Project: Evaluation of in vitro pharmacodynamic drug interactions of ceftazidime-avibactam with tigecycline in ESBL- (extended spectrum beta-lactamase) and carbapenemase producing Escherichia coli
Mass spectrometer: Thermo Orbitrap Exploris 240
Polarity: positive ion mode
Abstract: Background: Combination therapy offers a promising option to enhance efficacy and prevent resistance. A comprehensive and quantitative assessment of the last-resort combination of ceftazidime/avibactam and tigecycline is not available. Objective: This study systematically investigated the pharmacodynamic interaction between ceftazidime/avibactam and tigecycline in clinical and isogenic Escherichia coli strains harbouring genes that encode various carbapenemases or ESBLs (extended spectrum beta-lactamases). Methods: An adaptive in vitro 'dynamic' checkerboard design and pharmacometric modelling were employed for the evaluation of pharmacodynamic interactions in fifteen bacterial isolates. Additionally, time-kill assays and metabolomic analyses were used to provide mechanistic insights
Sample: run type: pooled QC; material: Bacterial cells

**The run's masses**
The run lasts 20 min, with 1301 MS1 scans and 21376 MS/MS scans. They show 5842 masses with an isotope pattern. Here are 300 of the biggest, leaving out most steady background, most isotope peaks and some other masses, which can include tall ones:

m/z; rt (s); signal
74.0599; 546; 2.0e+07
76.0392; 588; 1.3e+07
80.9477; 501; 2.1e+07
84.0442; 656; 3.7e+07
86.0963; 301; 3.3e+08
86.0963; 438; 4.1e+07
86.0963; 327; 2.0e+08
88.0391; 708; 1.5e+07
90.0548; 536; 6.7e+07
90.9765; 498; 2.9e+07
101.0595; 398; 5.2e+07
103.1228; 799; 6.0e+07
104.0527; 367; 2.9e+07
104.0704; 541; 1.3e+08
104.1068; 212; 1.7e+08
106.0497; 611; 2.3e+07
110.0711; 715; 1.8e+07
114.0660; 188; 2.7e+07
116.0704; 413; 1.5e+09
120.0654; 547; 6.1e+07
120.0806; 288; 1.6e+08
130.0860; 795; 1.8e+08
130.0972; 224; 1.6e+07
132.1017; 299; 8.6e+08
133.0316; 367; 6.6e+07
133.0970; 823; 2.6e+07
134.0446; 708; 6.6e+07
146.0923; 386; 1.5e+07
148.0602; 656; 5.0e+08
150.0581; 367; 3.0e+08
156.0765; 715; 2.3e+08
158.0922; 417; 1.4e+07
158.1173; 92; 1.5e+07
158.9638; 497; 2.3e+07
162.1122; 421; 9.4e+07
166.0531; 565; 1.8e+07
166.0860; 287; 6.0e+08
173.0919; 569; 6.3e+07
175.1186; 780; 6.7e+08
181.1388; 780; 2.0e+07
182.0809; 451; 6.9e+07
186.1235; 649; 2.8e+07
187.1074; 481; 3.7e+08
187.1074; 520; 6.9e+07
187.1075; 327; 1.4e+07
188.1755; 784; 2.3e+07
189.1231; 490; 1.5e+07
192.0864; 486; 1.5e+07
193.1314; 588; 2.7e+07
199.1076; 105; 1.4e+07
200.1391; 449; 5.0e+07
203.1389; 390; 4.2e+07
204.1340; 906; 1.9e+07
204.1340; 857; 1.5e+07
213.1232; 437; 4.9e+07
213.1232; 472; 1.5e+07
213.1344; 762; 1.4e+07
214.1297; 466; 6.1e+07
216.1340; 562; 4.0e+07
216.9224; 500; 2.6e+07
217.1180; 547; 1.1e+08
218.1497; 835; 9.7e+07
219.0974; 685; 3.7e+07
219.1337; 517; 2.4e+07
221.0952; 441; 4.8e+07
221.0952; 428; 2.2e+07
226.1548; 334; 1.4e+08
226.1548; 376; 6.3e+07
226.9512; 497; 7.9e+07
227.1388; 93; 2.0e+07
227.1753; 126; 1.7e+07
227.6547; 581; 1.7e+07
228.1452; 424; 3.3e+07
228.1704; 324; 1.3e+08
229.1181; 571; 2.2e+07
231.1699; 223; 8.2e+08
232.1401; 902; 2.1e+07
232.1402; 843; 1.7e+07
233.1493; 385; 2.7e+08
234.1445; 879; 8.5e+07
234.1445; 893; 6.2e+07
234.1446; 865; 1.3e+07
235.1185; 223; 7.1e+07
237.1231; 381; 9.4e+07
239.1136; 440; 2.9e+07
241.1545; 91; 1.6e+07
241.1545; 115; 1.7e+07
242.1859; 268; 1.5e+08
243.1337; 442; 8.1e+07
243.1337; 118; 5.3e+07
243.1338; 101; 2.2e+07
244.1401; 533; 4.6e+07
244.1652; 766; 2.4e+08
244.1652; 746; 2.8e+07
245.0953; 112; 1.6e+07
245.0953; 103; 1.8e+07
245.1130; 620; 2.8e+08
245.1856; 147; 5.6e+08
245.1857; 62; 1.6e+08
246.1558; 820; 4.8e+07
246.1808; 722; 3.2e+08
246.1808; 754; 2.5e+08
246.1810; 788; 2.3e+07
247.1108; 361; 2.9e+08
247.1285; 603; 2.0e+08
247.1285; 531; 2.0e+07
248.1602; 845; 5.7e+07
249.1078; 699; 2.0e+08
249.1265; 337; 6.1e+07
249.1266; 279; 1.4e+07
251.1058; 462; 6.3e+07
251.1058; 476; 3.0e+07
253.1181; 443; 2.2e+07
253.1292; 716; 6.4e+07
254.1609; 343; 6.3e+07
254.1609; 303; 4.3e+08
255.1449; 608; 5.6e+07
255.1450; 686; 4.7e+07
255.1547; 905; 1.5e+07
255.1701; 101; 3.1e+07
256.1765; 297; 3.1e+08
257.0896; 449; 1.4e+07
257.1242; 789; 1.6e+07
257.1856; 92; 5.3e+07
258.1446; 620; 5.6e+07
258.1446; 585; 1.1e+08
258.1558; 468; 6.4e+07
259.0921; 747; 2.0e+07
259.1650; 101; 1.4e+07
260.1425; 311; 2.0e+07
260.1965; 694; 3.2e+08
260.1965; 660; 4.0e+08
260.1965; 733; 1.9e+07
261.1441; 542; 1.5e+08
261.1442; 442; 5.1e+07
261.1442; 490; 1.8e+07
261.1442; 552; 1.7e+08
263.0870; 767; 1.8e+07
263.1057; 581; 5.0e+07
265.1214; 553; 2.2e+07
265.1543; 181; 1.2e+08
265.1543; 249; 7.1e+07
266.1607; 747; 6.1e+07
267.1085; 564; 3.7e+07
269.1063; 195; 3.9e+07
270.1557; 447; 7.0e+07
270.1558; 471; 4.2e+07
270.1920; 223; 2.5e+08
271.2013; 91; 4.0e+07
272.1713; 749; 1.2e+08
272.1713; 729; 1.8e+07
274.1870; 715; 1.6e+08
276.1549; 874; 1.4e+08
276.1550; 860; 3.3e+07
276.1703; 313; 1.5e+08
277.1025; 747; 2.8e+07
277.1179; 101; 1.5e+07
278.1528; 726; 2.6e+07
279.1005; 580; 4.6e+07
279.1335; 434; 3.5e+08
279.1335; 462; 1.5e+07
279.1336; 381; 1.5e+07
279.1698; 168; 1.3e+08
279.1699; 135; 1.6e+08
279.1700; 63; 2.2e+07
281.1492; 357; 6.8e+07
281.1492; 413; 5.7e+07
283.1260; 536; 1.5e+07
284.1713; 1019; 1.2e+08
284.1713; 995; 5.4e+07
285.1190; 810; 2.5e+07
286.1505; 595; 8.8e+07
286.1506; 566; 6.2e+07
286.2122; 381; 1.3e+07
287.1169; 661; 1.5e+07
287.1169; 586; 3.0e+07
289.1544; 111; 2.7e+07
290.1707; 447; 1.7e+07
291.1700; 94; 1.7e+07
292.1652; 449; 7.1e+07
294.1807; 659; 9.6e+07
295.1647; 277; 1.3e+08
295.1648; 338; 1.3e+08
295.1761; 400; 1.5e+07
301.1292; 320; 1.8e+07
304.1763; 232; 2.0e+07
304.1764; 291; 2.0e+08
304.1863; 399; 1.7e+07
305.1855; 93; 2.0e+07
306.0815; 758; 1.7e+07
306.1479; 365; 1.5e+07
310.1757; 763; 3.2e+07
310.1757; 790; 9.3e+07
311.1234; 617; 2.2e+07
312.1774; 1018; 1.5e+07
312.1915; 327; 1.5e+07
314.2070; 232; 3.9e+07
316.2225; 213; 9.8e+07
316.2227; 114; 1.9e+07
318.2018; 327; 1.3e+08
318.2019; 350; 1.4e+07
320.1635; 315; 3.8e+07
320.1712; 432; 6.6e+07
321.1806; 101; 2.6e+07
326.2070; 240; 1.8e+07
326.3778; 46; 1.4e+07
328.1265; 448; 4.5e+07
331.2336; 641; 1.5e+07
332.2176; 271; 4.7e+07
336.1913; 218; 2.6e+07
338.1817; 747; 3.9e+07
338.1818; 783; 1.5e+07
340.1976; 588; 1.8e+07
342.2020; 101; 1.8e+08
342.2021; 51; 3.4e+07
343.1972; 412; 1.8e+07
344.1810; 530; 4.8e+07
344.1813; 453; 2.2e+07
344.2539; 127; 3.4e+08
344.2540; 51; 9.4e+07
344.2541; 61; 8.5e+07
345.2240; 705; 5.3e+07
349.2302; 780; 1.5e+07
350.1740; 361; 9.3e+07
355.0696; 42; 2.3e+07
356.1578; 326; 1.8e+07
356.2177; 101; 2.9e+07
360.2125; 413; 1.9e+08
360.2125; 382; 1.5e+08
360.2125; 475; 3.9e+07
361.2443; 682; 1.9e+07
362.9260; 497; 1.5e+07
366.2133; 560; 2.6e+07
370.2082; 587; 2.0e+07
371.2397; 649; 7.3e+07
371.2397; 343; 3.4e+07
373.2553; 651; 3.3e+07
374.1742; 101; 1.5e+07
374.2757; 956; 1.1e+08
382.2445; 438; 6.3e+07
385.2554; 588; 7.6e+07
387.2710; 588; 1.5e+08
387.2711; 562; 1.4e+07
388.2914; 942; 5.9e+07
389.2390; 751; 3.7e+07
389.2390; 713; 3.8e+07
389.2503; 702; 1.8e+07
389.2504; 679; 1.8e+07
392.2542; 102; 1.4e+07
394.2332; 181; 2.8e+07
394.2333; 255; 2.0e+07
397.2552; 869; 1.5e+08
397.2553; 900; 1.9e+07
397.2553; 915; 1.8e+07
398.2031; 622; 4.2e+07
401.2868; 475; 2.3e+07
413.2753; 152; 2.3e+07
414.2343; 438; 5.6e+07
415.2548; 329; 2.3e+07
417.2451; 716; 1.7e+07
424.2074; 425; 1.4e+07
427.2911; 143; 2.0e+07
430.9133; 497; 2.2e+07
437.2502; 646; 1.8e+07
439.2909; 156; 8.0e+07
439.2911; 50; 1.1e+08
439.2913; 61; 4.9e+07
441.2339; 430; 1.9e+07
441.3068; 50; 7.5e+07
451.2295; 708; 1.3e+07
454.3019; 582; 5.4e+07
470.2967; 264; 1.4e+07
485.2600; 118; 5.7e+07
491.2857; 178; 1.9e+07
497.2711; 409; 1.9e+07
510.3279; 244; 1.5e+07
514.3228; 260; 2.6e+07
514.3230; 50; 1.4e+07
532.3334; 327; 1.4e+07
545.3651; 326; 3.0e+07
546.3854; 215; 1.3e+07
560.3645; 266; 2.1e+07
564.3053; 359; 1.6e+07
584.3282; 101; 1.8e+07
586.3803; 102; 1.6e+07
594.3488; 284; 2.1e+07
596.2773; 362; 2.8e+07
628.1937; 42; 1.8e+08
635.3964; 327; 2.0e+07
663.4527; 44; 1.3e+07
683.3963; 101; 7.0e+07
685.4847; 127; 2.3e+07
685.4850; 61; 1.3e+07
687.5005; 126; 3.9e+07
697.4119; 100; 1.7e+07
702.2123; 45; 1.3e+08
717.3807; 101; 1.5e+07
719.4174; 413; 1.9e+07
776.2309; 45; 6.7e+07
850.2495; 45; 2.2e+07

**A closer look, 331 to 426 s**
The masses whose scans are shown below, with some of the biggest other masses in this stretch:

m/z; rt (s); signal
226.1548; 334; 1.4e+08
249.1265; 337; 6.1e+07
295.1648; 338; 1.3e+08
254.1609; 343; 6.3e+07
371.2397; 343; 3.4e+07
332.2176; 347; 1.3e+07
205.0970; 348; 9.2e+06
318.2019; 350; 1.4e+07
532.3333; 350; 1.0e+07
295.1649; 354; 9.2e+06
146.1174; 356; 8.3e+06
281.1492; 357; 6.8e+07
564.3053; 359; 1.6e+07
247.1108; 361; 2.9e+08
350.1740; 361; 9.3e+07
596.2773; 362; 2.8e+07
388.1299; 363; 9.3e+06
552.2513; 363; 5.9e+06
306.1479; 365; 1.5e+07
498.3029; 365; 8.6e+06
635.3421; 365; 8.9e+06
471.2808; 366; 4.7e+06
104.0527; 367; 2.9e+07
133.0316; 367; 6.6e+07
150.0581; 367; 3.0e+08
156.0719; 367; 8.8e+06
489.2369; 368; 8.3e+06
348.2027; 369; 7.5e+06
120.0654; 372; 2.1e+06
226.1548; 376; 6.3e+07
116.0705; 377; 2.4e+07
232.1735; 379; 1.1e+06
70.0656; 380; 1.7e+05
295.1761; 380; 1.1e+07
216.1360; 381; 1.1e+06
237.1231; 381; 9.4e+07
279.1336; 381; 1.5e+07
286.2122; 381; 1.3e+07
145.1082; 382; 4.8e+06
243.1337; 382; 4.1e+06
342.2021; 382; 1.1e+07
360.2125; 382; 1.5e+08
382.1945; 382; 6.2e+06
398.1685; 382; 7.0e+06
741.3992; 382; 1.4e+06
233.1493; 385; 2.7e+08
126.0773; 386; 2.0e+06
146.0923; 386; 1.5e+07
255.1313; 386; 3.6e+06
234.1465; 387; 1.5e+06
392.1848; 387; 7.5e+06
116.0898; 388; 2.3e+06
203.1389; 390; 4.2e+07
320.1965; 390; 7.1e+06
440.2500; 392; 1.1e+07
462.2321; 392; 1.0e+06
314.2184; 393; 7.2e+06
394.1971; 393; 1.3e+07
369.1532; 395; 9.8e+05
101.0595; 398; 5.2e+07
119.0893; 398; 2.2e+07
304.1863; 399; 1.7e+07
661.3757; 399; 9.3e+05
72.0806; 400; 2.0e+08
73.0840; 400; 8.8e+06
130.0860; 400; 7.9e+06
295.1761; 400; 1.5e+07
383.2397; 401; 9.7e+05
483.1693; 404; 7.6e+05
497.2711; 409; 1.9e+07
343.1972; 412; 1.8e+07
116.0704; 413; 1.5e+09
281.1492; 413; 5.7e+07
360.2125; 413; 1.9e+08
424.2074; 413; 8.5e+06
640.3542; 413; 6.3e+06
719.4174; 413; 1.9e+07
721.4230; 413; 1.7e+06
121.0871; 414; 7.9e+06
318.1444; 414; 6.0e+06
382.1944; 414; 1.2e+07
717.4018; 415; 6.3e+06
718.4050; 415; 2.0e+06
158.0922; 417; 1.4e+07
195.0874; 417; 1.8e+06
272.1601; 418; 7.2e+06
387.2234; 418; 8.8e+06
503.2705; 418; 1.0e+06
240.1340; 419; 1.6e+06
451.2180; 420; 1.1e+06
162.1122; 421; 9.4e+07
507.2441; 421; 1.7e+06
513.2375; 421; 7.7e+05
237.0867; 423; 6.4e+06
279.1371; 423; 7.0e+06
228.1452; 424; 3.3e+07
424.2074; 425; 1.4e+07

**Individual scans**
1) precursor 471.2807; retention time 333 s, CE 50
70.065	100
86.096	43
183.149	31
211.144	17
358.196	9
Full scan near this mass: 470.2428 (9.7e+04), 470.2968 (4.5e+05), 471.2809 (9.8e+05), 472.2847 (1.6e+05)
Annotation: Ion C22H39N4O7+, likely [M+H]+ of C22H38N4O7; structure open.
Annotated peaks: 358.196 = C16H28N3O6+ | 211.144 = C11H19N2O2+ | 183.149 = C10H19N2O+ | 86.096 = C5H12N+ | 70.065 = C4H8N+

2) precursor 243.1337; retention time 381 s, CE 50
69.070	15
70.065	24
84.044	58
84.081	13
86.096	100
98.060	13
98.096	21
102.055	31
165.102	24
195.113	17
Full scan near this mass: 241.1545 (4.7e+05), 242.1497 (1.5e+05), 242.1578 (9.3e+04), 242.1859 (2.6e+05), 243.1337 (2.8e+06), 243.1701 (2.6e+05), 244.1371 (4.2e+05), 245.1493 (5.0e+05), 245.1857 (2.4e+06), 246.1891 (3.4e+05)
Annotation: The ion is C11H19N2O4+. A better scan would help confirm this.
Annotated peaks: 195.113 = C10H15N2O2+ | 165.102 = C9H13N2O+ | 102.055 = C4H8NO2+ | 98.096 = C6H12N+ | 98.060 = C5H8NO+ | 86.096 = C5H12N+ | 84.081 = C5H10N+ | 84.044 = C4H6NO+ | 70.065 = C4H8N+ | 69.070 = C5H9+

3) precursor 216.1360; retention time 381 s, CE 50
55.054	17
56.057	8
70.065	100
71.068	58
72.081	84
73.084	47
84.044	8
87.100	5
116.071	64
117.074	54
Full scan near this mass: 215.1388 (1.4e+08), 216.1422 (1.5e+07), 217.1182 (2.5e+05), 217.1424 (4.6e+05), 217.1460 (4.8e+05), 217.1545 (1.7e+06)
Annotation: Small ions: 116.071 C5H10NO2+, 84.044 C4H6NO+, 72.081 C4H10N+, 70.065 C4H8N+, 55.054 C4H7+. Possible markers: 70.065 (proline immonium). No formula scored well. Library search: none. The spectrum may be mixed.

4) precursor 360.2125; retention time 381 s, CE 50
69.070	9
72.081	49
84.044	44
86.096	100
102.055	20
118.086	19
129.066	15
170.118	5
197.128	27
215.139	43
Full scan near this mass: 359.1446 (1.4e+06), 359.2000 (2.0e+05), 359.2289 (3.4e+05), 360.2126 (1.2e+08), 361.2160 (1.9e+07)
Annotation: Tentatively Glu-Ile-Val, CCC(C)C(NC(=O)C(N)CCC(=O)O)C(=O)NC(C(=O)O)C(C)C or a related isomer (C16H29N3O6, [M+H]+). Likely class: Polypeptides.
Structure candidates for C16H29N3O6 [M+H]+, most likely first: 34% Glu-Ile-Val, CCC(C)C(NC(=O)C(N)CCC(=O)O)C(=O)NC(C(=O)O)C(C)C | 9% Glu-Leu-Val, CC(C)CC(NC(=O)C(N)CCC(=O)O)C(=O)NC(C(=O)O)C(C)C | 57% something else
Annotated peaks: 215.139 = C10H19N2O3+ | 197.128 = C10H17N2O2+ | 170.118 = C9H16NO2+ | 129.066 = C5H9N2O2+ | 118.086 = C5H12NO2+ | 102.055 = C4H8NO2+ | 86.096 = C5H12N+ | 84.044 = C4H6NO+ | 72.081 = C4H10N+ | 69.070 = C5H9+

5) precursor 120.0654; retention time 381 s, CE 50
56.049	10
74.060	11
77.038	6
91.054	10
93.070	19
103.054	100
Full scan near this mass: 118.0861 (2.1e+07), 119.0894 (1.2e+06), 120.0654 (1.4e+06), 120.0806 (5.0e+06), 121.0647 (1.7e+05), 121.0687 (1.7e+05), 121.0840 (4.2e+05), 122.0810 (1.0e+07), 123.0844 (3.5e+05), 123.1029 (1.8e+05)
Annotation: The ion is C4H10NO3+. The spectrum may be mixed.

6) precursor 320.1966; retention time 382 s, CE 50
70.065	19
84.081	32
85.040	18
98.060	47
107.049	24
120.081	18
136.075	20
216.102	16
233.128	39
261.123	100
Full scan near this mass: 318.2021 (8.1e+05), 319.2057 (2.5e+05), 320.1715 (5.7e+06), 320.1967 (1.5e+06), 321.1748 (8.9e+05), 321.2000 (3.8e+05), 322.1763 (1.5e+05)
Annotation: Ion C17H26N3O3+, likely [M+H]+ of C17H25N3O3; structure open. Likely class: Carboxylic acids and derivatives. A better scan would help confirm this. The spectrum may be mixed.
Annotated peaks: 261.123 = C14H17N2O3+ | 233.128 = C13H17N2O2+ | 216.102 = C13H14NO2+ | 136.075 = C8H10NO+ | 120.081 = C8H10N+ | 107.049 = C7H7O+ | 98.060 = C5H8NO+ | 85.040 = C3H5N2O+ | 84.081 = C5H10N+ | 70.065 = C4H8N+

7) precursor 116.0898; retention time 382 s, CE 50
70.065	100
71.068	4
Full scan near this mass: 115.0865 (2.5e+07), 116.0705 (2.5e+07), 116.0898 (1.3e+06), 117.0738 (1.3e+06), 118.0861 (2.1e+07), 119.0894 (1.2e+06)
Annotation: The ion is C5H11N2O+. Likely class: Carboxylic acids and derivatives. What was isolated is the M+1 isotope of that ion. The spectrum may be mixed.

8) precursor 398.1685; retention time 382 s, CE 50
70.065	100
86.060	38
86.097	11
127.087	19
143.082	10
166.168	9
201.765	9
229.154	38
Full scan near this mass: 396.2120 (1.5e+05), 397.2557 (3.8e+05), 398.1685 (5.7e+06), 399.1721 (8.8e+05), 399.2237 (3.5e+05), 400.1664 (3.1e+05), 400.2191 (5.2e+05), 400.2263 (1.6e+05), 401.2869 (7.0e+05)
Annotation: Comes out with scan 4, and the two masses fit one molecule, C16H29N3O6, as [M+H]+ there and [M+K]+ here. Tentatively Glu-Ile-Val, CCC(C)C(NC(=O)C(N)CCC(=O)O)C(=O)NC(C(=O)O)C(C)C or a related isomer (C16H29N3O6, [M+K]+). Another ion of the same compound would help confirm this.
Annotated peaks: 229.154 = C11H21N2O3+ | 143.082 = C6H11N2O2+ | 127.087 = C6H11N2O+ | 86.097 = C5H12N+ | 86.060 = C4H8NO+ | 70.065 = C4H8N+

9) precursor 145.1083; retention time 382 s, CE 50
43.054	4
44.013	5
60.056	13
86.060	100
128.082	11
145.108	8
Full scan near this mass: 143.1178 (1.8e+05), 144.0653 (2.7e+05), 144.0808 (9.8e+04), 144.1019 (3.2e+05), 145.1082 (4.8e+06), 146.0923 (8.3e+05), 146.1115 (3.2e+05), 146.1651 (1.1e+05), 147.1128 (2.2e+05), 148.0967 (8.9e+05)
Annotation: [M+H]+ of C5H12N4O, probably 4-guanidinobutanamide, NC(=O)CCCN=C(N)N.
Structure candidates for C5H12N4O [M+H]+, most likely first: 82% 4-guanidinobutanamide, NC(=O)CCCN=C(N)N | 18% something else
Annotated peaks: 145.108 = C5H13N4O+ (precursor) | 128.082 = C5H10N3O+ | 86.060 = C4H8NO+ (piece *CCCC(N)=O) | 44.013 = CH2NO+ | 43.054 = C3H7+

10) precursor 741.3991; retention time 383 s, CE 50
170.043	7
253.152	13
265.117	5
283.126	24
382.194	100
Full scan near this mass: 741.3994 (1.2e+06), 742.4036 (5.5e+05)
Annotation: Comes out with scan 4, and together they fit one molecule, C16H29N3O6, as [M+H]+ there and [2M+Na]+ here. The ion is then C32H58N6NaO12+.
Annotated peaks: 382.194 = C16H29N3NaO6+ | 283.126 = C11H20N2NaO5+ | 253.152 = C11H22N2NaO3+

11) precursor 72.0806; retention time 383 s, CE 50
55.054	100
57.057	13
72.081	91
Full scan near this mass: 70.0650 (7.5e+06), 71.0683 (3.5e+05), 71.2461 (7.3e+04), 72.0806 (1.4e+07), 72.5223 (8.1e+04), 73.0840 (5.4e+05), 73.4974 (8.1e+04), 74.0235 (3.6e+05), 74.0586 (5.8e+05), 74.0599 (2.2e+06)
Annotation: The ion is C4H10N+.
Annotated peaks: 72.081 = C4H10N+ (precursor) | 55.054 = C4H7+

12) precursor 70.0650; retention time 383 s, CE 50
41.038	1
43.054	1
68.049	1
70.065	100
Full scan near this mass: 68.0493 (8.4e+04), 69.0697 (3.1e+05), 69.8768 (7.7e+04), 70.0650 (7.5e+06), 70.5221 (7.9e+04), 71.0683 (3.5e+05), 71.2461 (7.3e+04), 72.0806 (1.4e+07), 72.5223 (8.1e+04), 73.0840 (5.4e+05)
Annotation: The ion is C4H8N+. Possibly formed in the source.
Annotated peaks: 70.065 = C4H8N+ (precursor) | 43.054 = C3H7+ | 41.038 = C3H5+

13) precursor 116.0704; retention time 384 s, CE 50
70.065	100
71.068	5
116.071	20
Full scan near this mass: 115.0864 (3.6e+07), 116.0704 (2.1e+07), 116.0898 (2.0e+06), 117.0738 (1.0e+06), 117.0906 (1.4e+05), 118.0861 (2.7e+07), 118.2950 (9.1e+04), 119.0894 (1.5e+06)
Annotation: The ion is C5H10NO2+. Likely class: Carboxylic acids and derivatives. Possibly formed in the source.
Annotated peaks: 116.071 = C5H10NO2+ (precursor) | 70.065 = C4H8N+

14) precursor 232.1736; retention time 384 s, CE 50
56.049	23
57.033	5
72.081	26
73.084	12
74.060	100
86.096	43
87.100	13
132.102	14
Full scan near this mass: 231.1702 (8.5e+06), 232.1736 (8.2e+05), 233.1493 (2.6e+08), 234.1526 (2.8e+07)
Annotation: Tentatively H-Ile-Val-OH, CCC(C)C(N)C(=O)NC(C(=O)O)C(C)C or a related isomer (C11H22N2O3, [M+H]+). Likely class: Carboxylic acids and derivatives. What was isolated is the M+1 isotope of that ion.

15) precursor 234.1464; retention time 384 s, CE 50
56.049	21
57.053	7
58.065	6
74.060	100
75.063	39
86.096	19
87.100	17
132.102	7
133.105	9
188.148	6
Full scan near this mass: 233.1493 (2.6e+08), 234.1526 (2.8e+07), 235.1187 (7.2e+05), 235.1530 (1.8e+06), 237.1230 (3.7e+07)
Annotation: Small ions: 132.102 C6H14NO2+, 86.096 C5H12N+, 74.060 C3H8NO+, 58.065 C3H8N+, 56.049 C3H6N+. Possible markers: 86.096 (leucine or isoleucine immonium). No formula scored well. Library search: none. The spectrum may be mixed.

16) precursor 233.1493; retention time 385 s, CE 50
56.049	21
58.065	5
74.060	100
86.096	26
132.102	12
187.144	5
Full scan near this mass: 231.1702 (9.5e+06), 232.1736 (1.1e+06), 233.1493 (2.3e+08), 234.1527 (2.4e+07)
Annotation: Ion C10H21N2O4+, likely [M+H]+ of C10H20N2O4; structure open. Likely class: Carboxylic acids and derivatives.
Annotated peaks: 187.144 = C9H19N2O2+ | 132.102 = C6H14NO2+ | 86.096 = C5H12N+ | 74.060 = C3H8NO+ | 58.065 = C3H8N+ | 56.049 = C3H6N+

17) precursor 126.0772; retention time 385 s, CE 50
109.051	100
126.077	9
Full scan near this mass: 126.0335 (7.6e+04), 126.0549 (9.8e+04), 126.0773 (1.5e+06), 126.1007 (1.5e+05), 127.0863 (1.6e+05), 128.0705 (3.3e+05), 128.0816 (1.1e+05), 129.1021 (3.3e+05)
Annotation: Ion C4H8N5+, likely [M+H]+ of C4H7N5; structure open. Likely class: Azoles.
Structure candidates for C4H7N5 [M+H]+, most likely first: 45% 4-amino-1H-imidazole-5-carboximidamide, N=C(N)c1[nH]cnc1N | 55% something else
Annotated peaks: 126.077 = C4H8N5+ (precursor) | 109.051 = C4H5N4+

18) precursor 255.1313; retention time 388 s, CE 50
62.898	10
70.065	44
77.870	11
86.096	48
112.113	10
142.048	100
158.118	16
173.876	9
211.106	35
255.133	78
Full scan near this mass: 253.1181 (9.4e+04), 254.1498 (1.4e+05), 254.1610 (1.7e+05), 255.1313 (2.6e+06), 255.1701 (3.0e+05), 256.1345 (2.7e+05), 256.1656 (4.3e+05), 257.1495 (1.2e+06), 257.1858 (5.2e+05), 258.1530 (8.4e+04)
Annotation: Appears at about the same time as scan 16, and the two masses fit one molecule, C10H20N2O4, as [M+H]+ there and [M+Na]+ here. Without that clue: Small ions: 158.118 C8H16NO2+, 86.096 C5H12N+, 70.065 C4H8N+. Possible markers: 86.096 (leucine or isoleucine immonium), 70.065 (proline immonium). Ranked ion formulas (unconfirmed): C10H20N2NaO4+ 0.44. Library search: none.

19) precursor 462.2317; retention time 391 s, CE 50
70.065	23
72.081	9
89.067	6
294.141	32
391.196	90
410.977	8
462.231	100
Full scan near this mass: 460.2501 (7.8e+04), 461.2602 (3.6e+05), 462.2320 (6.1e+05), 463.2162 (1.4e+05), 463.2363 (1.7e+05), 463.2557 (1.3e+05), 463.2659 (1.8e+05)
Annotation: Ion C20H33N5NaO6+, likely [M+Na]+ of C20H33N5O6; structure open. Likely class: Polypeptides.
Annotated peaks: 462.231 = C20H33N5NaO6+ (precursor) | 294.141 = C9H20N5O6+ | 72.081 = C4H10N+ | 70.065 = C4H8N+

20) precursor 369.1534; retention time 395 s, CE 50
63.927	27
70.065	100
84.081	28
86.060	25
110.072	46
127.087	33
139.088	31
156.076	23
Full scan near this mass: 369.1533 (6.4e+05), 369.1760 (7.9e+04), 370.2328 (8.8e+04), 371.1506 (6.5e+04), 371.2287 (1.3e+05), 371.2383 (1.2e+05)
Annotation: Small ions: 127.087 C6H11N2O+, 86.060 C4H8NO+, 84.081 C5H10N+, 70.065 C4H8N+. Possible markers: 84.081 (lysine or pipecolate immonium), 70.065 (proline immonium). No formula scored well. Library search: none.

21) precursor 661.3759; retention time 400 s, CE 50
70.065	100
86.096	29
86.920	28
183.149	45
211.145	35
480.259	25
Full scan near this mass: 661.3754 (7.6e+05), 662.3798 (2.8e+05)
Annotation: Small ions: 86.096 C5H12N+, 70.065 C4H8N+. Possible markers: 86.096 (leucine or isoleucine immonium), 70.065 (proline immonium). No formula scored well. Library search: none.

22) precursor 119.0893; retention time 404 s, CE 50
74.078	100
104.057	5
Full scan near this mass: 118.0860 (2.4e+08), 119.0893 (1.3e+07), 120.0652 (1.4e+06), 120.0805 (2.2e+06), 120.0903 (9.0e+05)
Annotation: Best ion formula, uncertain: C5H12NO2+. What was isolated is the M+1 isotope of that ion.

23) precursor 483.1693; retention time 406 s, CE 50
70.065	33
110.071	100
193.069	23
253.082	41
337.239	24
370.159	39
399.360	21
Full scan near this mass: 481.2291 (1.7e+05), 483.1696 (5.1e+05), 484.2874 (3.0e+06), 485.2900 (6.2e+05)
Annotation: Small ions: 110.071 C5H8N3+, 70.065 C4H8N+. Possible markers: 110.071 (histidine immonium), 70.065 (proline immonium). Ranked ion formulas (unconfirmed): C24H27N4O5S+ 0.14. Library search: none.

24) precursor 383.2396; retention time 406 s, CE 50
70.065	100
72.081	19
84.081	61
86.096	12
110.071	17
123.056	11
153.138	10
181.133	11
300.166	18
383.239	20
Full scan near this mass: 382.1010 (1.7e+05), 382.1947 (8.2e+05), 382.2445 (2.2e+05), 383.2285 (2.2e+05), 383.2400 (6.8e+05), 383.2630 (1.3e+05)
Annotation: Ion C17H31N6O4+, likely [M+H]+ of C17H30N6O4; structure open.
Annotated peaks: 383.239 = C17H31N6O4+ (precursor) | 300.166 = C12H22N5O4+ | 181.133 = C10H17N2O+ | 153.138 = C9H17N2+ | 123.056 = C6H7N2O+ | 110.071 = C5H8N3+ | 86.096 = C5H12N+ | 84.081 = C5H10N+ | 72.081 = C4H10N+ | 70.065 = C4H8N+

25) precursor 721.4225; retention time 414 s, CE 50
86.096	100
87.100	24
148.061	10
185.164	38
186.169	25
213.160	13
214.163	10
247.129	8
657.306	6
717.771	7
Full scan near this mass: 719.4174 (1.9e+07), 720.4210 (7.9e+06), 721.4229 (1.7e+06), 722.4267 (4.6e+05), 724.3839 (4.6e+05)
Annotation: Small ions: 148.061 C5H10NO4+, 86.096 C5H12N+. Possible markers: 86.096 (leucine or isoleucine immonium). No formula scored well. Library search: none.

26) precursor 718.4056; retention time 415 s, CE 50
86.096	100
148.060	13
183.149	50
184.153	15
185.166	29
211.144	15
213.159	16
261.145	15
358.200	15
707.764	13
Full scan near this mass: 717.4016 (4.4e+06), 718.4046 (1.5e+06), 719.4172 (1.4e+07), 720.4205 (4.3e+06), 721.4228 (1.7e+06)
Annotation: Small ions: 148.060 C5H10NO4+, 86.096 C5H12N+. Possible markers: 86.096 (leucine or isoleucine immonium). No formula scored well. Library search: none.

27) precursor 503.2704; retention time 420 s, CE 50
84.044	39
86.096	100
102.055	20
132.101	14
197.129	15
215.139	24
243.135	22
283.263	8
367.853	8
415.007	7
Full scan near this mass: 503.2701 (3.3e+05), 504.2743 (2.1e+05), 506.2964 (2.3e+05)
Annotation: Small ions: 132.101 C6H14NO2+, 102.055 C4H8NO2+, 86.096 C5H12N+, 84.044 C4H6NO+. Possible markers: 86.096 (leucine or isoleucine immonium), 84.044 (glutamate or glutamine fragment). No formula scored well. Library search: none.

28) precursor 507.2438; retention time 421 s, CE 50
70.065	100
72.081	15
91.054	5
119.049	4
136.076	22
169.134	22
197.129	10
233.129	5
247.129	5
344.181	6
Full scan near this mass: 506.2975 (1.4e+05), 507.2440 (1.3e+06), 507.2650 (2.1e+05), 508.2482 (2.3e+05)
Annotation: Ion C24H35N4O8+, likely [M+H]+ of C24H34N4O8; structure open. Likely class: Polypeptides.
Structure candidates for C24H34N4O8 [M+H]+, most likely first: 21% CC(C)C(NC(=O)C1CCCN1C(=O)C(N)Cc1ccc(O)cc1)C(=O)NC(CCC(=O)O)C(=O)O (in silico) | 79% something else
Annotated peaks: 344.181 = C15H26N3O6+ | 247.129 = C10H19N2O5+ | 197.129 = C10H17N2O2+ | 169.134 = C9H17N2O+ | 136.076 = C8H10NO+ | 119.049 = C8H7O+ | 91.054 = C7H7+ | 72.081 = C4H10N+ | 70.065 = C4H8N+

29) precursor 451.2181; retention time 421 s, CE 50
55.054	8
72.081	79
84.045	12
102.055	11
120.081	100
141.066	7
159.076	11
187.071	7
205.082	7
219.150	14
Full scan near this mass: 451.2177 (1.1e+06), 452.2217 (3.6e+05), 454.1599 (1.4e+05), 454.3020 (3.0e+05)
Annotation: The ion is C21H31N4O7+. Likely class: Polypeptides.
Annotated peaks: 205.082 = C7H13N2O5+ | 187.071 = C7H11N2O4+ | 159.076 = C6H11N2O3+ | 141.066 = C6H9N2O2+ | 120.081 = C8H10N+ | 102.055 = C4H8NO2+ | 84.045 = C4H6NO+ | 72.081 = C4H10N+ | 55.054 = C4H7+

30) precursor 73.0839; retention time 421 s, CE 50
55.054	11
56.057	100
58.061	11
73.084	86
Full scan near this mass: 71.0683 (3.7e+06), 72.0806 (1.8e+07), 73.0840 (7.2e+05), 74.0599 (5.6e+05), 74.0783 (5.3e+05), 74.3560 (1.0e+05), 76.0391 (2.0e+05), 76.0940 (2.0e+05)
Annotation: The ion is C4H10N+. What was isolated is the M+1 isotope of that ion.

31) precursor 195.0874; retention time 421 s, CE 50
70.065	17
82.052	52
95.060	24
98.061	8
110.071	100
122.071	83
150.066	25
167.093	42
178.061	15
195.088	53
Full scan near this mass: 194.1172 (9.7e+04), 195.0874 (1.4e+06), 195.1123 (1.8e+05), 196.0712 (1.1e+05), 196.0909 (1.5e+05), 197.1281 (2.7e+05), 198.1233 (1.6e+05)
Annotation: The ion is C8H11N4O2+. Likely class: Carboxylic acids and derivatives. Possibly formed in the source.
Annotated peaks: 195.088 = C8H11N4O2+ (precursor) | 178.061 = C8H8N3O2+ | 167.093 = C7H11N4O+ | 150.066 = C7H8N3O+ | 122.071 = C6H8N3+ | 110.071 = C5H8N3+ | 98.061 = C5H8NO+ | 95.060 = C5H7N2+ | 70.065 = C4H8N+

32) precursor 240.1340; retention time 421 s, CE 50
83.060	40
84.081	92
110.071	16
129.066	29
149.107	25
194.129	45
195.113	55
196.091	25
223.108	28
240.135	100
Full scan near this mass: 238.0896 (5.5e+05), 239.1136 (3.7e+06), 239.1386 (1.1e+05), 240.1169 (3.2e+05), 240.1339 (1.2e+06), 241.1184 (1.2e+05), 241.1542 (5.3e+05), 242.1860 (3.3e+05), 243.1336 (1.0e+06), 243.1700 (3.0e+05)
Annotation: The ion is C11H18N3O3+. Likely class: Carboxylic acids and derivatives.
Annotated peaks: 240.135 = C11H18N3O3+ (precursor) | 223.108 = C11H15N2O3+ | 195.113 = C10H15N2O2+ | 194.129 = C10H16N3O+ | 149.107 = C9H13N2+ | 129.066 = C5H9N2O2+ | 110.071 = C5H8N3+ | 84.081 = C5H10N+ | 83.060 = C4H7N2+

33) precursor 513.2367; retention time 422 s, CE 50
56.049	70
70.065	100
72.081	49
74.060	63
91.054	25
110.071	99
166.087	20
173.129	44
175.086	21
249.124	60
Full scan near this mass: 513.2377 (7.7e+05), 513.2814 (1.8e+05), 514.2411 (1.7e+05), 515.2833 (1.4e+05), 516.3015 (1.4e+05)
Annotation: Ion C23H37N4O7S+, likely [M+H]+ of C23H36N4O7S; structure open. Likely class: Polypeptides.
Annotated peaks: 249.124 = C13H17N2O3+ | 175.086 = C10H11N2O+ | 173.129 = C8H17N2O2+ | 166.087 = C9H12NO2+ | 110.071 = C5H8N3+ | 91.054 = C7H7+ | 74.060 = C3H8NO+ | 72.081 = C4H10N+ | 70.065 = C4H8N+ | 56.049 = C3H6N+

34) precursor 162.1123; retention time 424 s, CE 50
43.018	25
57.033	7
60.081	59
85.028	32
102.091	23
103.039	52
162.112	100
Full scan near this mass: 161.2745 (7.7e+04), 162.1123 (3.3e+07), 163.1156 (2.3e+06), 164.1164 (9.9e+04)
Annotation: The ion is C7H16NO3+. Likely class: Organonitrogen compounds.
Annotated peaks: 162.112 = C7H16NO3+ (precursor) | 103.039 = C4H7O3+ | 102.091 = C5H12NO+ | 85.028 = C4H5O2+ | 60.081 = C3H10N+ | 57.033 = C3H5O+ | 43.018 = C2H3O+

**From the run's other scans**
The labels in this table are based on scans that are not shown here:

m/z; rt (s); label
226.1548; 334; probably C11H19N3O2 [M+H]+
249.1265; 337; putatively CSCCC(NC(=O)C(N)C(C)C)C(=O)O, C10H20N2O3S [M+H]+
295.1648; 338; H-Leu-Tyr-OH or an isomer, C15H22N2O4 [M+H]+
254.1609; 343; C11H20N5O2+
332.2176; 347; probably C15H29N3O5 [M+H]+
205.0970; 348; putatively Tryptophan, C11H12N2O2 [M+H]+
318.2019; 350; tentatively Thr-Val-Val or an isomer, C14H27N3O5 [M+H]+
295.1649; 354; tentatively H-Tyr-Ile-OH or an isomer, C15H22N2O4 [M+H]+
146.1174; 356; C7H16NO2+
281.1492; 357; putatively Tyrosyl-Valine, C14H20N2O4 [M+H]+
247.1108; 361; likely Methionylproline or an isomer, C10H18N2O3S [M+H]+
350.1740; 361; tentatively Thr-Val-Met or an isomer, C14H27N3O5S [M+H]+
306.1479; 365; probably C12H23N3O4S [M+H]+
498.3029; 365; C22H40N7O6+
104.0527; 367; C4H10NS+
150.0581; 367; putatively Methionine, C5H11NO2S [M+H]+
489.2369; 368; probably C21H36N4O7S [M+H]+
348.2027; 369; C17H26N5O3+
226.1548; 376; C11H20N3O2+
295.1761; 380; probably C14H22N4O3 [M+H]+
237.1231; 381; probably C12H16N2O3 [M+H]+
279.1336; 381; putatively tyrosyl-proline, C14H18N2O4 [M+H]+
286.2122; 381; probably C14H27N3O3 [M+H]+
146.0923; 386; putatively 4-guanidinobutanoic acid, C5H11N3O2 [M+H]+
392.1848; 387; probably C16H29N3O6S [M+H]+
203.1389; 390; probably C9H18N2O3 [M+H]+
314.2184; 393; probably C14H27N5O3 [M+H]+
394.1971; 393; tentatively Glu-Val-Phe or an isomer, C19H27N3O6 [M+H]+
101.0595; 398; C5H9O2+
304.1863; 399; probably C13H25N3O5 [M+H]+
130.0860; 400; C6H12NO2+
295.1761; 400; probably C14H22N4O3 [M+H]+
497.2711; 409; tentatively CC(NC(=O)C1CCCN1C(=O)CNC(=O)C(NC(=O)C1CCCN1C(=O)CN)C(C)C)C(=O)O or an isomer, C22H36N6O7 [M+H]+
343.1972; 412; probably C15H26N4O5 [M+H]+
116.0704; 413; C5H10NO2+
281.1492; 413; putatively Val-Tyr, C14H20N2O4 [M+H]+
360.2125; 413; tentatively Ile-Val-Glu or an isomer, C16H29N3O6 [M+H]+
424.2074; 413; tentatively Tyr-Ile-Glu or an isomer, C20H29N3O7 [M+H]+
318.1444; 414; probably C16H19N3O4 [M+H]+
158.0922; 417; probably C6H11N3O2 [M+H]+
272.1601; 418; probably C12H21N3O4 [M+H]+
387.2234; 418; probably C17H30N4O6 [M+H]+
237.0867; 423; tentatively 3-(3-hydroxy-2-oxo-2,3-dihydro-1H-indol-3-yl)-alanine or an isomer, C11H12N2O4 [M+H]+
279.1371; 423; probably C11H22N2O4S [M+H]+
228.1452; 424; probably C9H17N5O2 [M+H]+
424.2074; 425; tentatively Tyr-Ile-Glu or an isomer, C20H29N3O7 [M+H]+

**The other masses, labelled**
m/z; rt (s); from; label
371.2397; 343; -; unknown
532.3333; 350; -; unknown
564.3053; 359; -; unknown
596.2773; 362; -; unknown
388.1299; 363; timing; probably [M+K]+ of the molecule that gives 350.1740 (tentatively Thr-Val-Met or an isomer)
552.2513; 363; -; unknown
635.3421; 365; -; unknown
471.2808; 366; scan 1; probably C22H38N4O7 [M+H]+
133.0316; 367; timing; probably [M+H-NH3]+ of the molecule that gives 150.0581 (putatively Methionine)
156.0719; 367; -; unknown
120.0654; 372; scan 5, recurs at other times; probably C4H10NO3+ (the spectrum may be mixed) (perhaps background, or a peak's tail)
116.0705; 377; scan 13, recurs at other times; C5H10NO2+ (perhaps background, or a peak's tail)
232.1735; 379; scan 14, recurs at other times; perhaps an isotope peak of C11H23N2O3+ (perhaps background, or a peak's tail)
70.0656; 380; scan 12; C4H8N+
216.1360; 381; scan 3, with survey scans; probably an isotope peak of 215.1388
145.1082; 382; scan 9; likely 4-guanidinobutanamide, C5H12N4O [M+H]+
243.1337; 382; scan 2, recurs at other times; probably C11H19N2O4+ (perhaps background, or a peak's tail)
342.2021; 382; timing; probably [M+H-H2O]+ of the molecule that gives 360.2125 (tentatively Glu-Ile-Val or an isomer)
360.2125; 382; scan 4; tentatively Glu-Ile-Val or an isomer, C16H29N3O6 [M+H]+
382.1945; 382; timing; probably [M+Na]+ of the molecule that gives 360.2125 (tentatively Glu-Ile-Val or an isomer)
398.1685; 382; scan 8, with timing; probably [M+K]+ of the molecule that gives 360.2125 (tentatively Glu-Ile-Val or an isomer)
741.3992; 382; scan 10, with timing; probably [2M+Na]+ of the molecule that gives 360.2125 (tentatively Glu-Ile-Val or an isomer)
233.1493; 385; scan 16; probably C10H20N2O4 [M+H]+
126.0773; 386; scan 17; probably C4H7N5 [M+H]+
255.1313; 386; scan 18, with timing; probably [M+Na]+ of the molecule that gives 233.1493 (C10H20N2O4)
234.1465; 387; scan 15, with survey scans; probably an isotope peak of 233.1493
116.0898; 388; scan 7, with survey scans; probably an isotope peak of 115.0865
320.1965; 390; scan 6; probably C17H25N3O3 [M+H]+ (the spectrum may be mixed)
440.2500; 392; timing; probably [M+H]+ of the molecule that gives 462.2321 (C20H33N5O6)
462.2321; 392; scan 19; probably C20H33N5O6 [M+Na]+
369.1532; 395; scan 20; unknown
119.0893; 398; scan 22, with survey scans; probably an isotope peak of 118.0860
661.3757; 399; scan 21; unknown
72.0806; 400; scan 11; C4H10N+
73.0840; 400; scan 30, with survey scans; probably an isotope peak of 72.0806
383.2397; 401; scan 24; probably C17H30N6O4 [M+H]+
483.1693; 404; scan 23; unknown
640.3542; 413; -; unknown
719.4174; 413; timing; probably [2M+H]+ of the molecule that gives 360.2125 (tentatively Ile-Val-Glu or an isomer)
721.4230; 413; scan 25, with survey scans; probably an isotope peak of 719.4174
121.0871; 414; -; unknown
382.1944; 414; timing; probably [M+Na]+ of the molecule that gives 360.2125 (tentatively Ile-Val-Glu or an isomer)
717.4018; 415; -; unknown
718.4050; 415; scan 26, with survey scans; probably an isotope peak of 717.4018
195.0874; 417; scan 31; C8H11N4O2+
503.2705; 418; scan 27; unknown
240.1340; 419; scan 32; C11H18N3O3+
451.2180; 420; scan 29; C21H31N4O7+
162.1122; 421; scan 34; C7H16NO3+
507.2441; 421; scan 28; probably C24H34N4O8 [M+H]+
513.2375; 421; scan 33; probably C23H36N4O7S [M+H]+

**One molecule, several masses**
- At 361 s, 2 masses probably come from one molecule, tentatively Thr-Val-Met or an isomer (C14H27N3O5S): 350.1740 [M+H]+ and 388.1299 [M+K]+.
- At 367 s, 2 masses probably come from one molecule, putatively Methionine (C5H11NO2S): 150.0581 [M+H]+ and 133.0316 [M+H-NH3]+.
- At 382 s, 5 masses probably come from one molecule, tentatively Glu-Ile-Val or an isomer (C16H29N3O6): 360.2125 [M+H]+, 382.1945 [M+Na]+, 398.1685 [M+K]+, 342.2021 [M+H-H2O]+ and 741.3992 [2M+Na]+.
- At 385 s, 2 masses probably come from one molecule, C10H20N2O4: 233.1493 [M+H]+ and 255.1313 [M+Na]+.
- At 392 s, 2 masses probably come from one molecule, C20H33N5O6: 462.2321 [M+Na]+ and 440.2500 [M+H]+.
- At 413 s, 3 masses probably come from one molecule, tentatively Ile-Val-Glu or an isomer (C16H29N3O6): 360.2125 [M+H]+, 382.1944 [M+Na]+ and 719.4174 [2M+H]+.